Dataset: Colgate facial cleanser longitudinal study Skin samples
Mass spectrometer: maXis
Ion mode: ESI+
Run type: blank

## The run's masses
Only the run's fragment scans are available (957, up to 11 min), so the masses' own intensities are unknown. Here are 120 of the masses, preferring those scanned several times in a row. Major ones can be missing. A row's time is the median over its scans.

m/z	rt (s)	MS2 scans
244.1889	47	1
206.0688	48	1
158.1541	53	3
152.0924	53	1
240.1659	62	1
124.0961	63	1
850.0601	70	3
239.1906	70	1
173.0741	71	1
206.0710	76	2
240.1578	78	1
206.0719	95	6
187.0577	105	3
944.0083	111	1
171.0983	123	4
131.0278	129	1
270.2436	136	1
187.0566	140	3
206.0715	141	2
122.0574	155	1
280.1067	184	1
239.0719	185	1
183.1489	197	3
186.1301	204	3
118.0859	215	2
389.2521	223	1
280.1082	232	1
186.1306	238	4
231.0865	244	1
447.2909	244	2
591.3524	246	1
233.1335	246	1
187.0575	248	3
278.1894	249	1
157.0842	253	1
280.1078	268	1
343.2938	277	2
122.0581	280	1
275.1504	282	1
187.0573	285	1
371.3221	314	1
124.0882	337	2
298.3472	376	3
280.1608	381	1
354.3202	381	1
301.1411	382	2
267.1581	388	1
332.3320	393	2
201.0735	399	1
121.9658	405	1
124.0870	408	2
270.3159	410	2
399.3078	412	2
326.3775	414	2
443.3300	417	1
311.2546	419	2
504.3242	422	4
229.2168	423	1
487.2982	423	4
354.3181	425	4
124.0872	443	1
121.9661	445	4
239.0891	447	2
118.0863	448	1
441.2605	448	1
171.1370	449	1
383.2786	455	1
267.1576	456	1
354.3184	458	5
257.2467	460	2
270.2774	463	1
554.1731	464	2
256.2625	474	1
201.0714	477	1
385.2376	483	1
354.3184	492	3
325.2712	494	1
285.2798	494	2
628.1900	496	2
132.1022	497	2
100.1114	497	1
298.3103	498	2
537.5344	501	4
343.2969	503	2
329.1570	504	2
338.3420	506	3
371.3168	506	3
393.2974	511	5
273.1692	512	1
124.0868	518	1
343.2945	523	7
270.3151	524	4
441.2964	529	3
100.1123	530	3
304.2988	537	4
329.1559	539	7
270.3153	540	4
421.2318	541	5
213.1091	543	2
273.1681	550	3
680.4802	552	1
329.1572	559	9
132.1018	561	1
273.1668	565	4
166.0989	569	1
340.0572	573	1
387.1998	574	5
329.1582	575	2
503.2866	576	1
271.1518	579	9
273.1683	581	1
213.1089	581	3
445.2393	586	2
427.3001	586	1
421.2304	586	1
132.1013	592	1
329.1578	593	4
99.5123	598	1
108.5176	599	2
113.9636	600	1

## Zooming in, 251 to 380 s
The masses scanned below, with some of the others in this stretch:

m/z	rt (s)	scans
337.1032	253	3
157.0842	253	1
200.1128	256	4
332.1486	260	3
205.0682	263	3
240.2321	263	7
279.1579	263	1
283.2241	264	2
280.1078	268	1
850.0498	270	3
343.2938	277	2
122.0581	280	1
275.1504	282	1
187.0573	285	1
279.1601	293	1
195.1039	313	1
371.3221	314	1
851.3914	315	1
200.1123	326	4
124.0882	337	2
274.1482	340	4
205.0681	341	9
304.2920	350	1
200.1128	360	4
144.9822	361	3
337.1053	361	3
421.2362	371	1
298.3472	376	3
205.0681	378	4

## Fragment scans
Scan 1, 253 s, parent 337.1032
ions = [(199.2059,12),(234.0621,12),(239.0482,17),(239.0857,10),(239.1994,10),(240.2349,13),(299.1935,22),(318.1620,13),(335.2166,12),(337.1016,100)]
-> Ion formula probably C18H18NaO5+. Another ion of the same compound would help confirm this.

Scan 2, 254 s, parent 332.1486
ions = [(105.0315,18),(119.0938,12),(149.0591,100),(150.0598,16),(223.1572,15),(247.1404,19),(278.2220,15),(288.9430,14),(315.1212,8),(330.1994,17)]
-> Ion formula probably C18H22NO5+. A better scan would help confirm this.

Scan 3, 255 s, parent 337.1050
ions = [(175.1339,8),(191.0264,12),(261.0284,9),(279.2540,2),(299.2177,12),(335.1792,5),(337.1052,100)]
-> Ion formula probably C18H18NaO5+. Another ion of the same compound would help confirm this.

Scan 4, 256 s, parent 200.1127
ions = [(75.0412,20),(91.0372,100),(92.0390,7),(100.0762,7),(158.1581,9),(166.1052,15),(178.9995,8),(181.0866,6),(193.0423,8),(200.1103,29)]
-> The ion is C6H18NO6+. A better scan would help confirm this. Much of the strong signal is not assigned to this ion.

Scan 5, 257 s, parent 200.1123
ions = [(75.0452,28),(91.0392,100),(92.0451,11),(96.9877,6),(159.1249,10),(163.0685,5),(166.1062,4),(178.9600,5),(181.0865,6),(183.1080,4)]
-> Ion C6H18NO6+, likely [M+NH4]+ of C6H14O6; structure open. A better scan would help confirm this. Estimated probability 0.91.
Peaks: 75.0452 C3H7O2+ | 91.0392 C3H7O3+
Ranked candidates for C6H14O6 [M+NH4]+: 14% dimethoxymethylperoxy(dimethoxy)methane, COC(OC)OOC(OC)OC | 11% 2-hydroperoxy-2-(2-hydroperoxypropan-2-ylperoxy)propane, CC(C)(OO)OOC(C)(C)OO | 75% not listed

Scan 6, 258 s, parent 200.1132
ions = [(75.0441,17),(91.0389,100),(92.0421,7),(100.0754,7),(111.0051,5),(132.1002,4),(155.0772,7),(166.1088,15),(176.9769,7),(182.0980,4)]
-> Ion C6H18NO6+, likely [M+NH4]+ of C6H14O6; structure open. A better scan would help confirm this. Estimated probability 0.88.
Peaks: 75.0441 C3H7O2+ | 91.0389 C3H7O3+
Ranked candidates for C6H14O6 [M+NH4]+: 13% dimethoxymethylperoxy(dimethoxy)methane, COC(OC)OOC(OC)OC | 10% 2-hydroperoxy-2-(2-hydroperoxypropan-2-ylperoxy)propane, CC(C)(OO)OOC(C)(C)OO | 77% not listed

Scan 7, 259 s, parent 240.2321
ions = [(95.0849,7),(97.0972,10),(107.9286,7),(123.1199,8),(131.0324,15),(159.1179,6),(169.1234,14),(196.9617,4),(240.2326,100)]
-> Ion formula probably C15H30NO+. A better scan would help confirm this.

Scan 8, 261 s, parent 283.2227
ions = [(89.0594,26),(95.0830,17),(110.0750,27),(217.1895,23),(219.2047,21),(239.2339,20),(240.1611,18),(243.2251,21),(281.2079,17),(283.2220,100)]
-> Losses from the precursor: CO2 to 239.2339. Small ions: 89.0594 C4H9O2+.

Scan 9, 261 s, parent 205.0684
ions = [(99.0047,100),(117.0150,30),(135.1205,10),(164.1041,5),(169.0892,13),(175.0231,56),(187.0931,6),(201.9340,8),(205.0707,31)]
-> Ion formula probably C6H14NaO6+. Another ion of the same compound would help confirm this. Estimated probability 0.69.
Peaks: 99.0047 C2H4NaO3+ | 117.0150 C2H6NaO4+ (loss of C4H8O2)

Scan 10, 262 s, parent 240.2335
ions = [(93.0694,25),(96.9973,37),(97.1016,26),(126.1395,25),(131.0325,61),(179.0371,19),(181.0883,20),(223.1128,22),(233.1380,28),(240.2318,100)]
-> Ion formula probably C15H30NO+. A better scan would help confirm this. Much of the strong signal is not assigned to this ion.

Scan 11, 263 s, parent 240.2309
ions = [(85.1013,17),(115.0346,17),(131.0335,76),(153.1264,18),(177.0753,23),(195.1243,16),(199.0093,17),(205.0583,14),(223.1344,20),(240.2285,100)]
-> Small ions: 85.1013 C6H13+.

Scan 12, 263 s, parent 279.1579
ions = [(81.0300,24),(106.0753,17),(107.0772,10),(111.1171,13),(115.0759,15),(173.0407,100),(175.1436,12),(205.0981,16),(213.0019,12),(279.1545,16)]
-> Small ions: 115.0759 C6H11O2+, 111.1171 C8H15+.

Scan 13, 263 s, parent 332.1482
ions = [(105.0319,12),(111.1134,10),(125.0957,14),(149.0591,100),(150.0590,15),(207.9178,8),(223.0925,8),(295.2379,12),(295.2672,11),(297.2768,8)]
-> Ion C18H22NO5+, likely [M+NH4]+ of C18H18O5; structure open. A better scan would help confirm this. Estimated probability 0.71.
Peaks: 125.0957 C8H13O+ | 149.0591 C9H9O2+
Ranked candidates for C18H18O5 [M+NH4]+: 32% Diethylene glycol dibenzoate, O=C(OCCOCCOC(=O)c1ccccc1)c1ccccc1 | 68% not listed

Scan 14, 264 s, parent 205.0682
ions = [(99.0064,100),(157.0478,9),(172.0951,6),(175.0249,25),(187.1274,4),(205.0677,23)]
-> Ion formula probably C6H14NaO6+. Another ion of the same compound would help confirm this. Estimated probability 0.67.
Peaks: 157.0478 C5H10NaO4+ (loss of CH4O2) | 205.0677 C6H14NaO6+ precursor

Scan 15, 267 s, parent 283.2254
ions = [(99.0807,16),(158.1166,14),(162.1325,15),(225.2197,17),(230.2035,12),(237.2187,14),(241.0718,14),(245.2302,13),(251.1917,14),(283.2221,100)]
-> Losses from the precursor: CH2O2 to 237.2187.

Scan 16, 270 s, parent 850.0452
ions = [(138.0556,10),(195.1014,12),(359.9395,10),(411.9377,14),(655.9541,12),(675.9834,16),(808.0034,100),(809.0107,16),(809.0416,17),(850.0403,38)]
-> Losses from the precursor: C3H6 to 808.0034. Small ions: 138.0556 C7H8NO2+.

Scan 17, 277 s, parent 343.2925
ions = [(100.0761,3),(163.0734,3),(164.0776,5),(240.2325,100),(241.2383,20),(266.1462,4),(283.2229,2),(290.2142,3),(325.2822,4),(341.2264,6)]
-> The ion is C19H39N2O3+. Estimated probability 1.00. Likely class: Carboxylic acids and derivatives.
Peaks: 240.2325 C15H30NO+ | 325.2822 C19H37N2O2+ (loss of H2O)

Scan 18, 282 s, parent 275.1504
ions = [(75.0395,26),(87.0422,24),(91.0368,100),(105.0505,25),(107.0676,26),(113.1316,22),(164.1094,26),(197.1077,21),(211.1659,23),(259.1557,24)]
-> Candidate ion formulas, none certain: C14H19N4O2+, score 0.15. Small ions: 113.1316 C8H17+.

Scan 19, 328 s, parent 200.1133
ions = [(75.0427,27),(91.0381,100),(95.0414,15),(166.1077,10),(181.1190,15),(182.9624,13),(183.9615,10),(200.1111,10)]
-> Ion C6H18NO6+, likely [M+NH4]+ of C6H14O6; structure open. Estimated probability 0.94.
Peaks: 75.0427 C3H7O2+ | 91.0381 C3H7O3+ | 200.1111 C6H18NO6+ precursor

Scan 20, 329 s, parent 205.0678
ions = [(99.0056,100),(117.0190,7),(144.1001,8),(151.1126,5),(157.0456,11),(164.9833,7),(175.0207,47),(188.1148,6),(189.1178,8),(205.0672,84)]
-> Ion C6H14NaO6+, likely [M+Na]+ of C6H14O6; structure open. Another ion of the same compound would help confirm this. Estimated probability 0.90.
Peaks: 99.0056 C2H4NaO3+ | 117.0190 C4H5O4+ | 157.0456 C5H10NaO4+ (loss of CH4O2) | 175.0207 C4H8NaO6+ (loss of C2H6) | 205.0672 C6H14NaO6+ precursor

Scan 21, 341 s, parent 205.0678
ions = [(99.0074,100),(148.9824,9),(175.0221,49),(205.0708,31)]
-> Ion formula probably C6H14NaO6+. Estimated probability 0.90.
Peaks: 99.0074 C4H3O3+ | 175.0221 C4H8NaO6+ (loss of C2H6)

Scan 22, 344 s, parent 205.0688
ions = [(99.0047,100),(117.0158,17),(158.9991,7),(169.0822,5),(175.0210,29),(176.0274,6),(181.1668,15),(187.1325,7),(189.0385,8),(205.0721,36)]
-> Ion formula probably C6H14NaO6+. A better scan would help confirm this. Estimated probability 0.85.
Peaks: 99.0047 C2H4NaO3+ | 117.0158 C2H6NaO4+ (loss of C4H8O2) | 175.0210 C4H8NaO6+ (loss of C2H6)

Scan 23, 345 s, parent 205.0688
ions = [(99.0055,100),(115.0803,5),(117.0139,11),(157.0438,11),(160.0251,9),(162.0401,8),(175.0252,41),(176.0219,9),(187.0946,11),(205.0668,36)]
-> Ion formula probably C6H14NaO6+. A better scan would help confirm this. Estimated probability 0.85.
Peaks: 99.0055 C2H4NaO3+ | 205.0668 C6H14NaO6+ precursor

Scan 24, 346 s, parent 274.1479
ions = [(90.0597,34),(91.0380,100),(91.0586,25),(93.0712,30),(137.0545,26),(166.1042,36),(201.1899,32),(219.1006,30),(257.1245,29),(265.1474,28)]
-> Small ions: 91.0380 C3H7O3+.

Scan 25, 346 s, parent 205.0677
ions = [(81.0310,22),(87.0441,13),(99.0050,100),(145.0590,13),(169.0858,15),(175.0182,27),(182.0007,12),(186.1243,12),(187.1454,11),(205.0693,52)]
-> Ion formula probably C6H14NaO6+. A better scan would help confirm this. Estimated probability 0.88.
Peaks: 81.0310 C3H6NaO+ | 87.0441 C4H7O2+ | 99.0050 C2H4NaO3+ | 205.0693 C6H14NaO6+ precursor

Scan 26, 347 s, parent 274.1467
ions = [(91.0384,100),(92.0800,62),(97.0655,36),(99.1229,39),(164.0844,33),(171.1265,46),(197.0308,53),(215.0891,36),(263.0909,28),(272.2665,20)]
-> Small ions: 97.0655 C6H9O+, 91.0384 C3H7O3+.

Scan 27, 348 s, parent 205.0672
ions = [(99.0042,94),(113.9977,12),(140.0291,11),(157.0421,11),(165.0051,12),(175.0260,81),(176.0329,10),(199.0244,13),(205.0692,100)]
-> Ion formula probably C6H14NaO6+. A better scan would help confirm this.

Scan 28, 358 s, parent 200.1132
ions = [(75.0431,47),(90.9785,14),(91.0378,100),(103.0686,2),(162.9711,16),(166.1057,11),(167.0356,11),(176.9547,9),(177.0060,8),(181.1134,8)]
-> Ion formula probably C6H18NO6+. This spectrum alone may not be enough to confirm it. Estimated probability 0.72.
Peaks: 75.0431 C3H7O2+ | 91.0378 C3H7O3+

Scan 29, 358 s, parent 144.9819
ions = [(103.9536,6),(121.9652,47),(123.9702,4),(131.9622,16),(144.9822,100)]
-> Reads as inorganic or metal-containing ion. Estimated probability 0.80.

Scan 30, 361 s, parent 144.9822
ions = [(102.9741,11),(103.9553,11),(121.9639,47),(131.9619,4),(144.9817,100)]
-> Ion formula probably C5H2N2NaS+. A better scan would help confirm this.

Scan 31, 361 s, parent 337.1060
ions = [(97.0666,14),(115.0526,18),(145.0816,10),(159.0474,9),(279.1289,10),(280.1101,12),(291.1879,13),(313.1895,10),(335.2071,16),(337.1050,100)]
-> Ion formula probably C18H18NaO5+. Another ion of the same compound would help confirm this.

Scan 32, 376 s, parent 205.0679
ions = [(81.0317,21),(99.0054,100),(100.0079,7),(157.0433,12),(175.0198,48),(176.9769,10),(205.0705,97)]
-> Candidate ion formulas, none certain: C6H14NaO6+, score 0.17.

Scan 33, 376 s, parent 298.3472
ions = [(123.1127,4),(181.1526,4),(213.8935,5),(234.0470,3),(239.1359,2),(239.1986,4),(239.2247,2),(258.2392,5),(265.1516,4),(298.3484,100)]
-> Ion formula probably C20H44N+. A better scan would help confirm this.

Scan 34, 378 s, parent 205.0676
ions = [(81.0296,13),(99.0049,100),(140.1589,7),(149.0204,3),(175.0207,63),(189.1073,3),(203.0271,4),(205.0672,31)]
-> Ion formula probably C6H14NaO6+. Another ion of the same compound would help confirm this. Estimated probability 0.67.
Peaks: 99.0049 C2H4NaO3+ | 175.0207 C4H8NaO6+ (loss of C2H6) | 205.0672 C6H14NaO6+ precursor

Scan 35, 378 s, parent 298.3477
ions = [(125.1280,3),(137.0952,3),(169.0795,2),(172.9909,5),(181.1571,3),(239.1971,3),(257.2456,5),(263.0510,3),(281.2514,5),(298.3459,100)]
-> Ion formula probably C20H44N+. A better scan would help confirm this.

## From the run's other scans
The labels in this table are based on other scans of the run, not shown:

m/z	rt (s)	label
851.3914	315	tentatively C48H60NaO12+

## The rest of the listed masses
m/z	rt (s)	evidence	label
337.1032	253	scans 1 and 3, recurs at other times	tentatively C18H18NaO5+ (perhaps background, or a peak's tail)
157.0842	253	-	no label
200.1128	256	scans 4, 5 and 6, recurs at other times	probably C6H14O6 [M+NH4]+ (perhaps background, or a peak's tail)
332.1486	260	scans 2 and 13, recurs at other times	probably C18H18O5 [M+NH4]+ (perhaps background, or a peak's tail)
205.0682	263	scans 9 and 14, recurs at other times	tentatively C6H14NaO6+ (perhaps background, or a peak's tail)
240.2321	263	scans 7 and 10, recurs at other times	tentatively C15H30NO+ (perhaps background, or a peak's tail)
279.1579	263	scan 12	no label
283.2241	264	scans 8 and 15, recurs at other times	no label (perhaps background, or a peak's tail)
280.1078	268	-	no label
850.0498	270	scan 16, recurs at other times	no label (perhaps background, or a peak's tail)
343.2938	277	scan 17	C19H39N2O3+
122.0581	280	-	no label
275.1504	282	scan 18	no label
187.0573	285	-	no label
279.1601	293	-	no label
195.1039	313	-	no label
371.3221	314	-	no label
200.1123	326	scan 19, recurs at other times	probably C6H14O6 [M+NH4]+ (perhaps background, or a peak's tail)
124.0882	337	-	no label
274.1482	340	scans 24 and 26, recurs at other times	no label (perhaps background, or a peak's tail)
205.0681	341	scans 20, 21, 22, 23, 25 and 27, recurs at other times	probably C6H14O6 [M+Na]+ (perhaps background, or a peak's tail)
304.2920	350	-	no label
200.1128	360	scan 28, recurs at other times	tentatively C6H18NO6+ (perhaps background, or a peak's tail)
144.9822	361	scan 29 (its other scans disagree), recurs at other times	probably an inorganic or metal-containing ion (perhaps background, or a peak's tail)
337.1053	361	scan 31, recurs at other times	tentatively C18H18NaO5+ (perhaps background, or a peak's tail)
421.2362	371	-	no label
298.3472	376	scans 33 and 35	tentatively C20H44N+
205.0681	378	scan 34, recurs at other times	tentatively C6H14NaO6+ (perhaps background, or a peak's tail)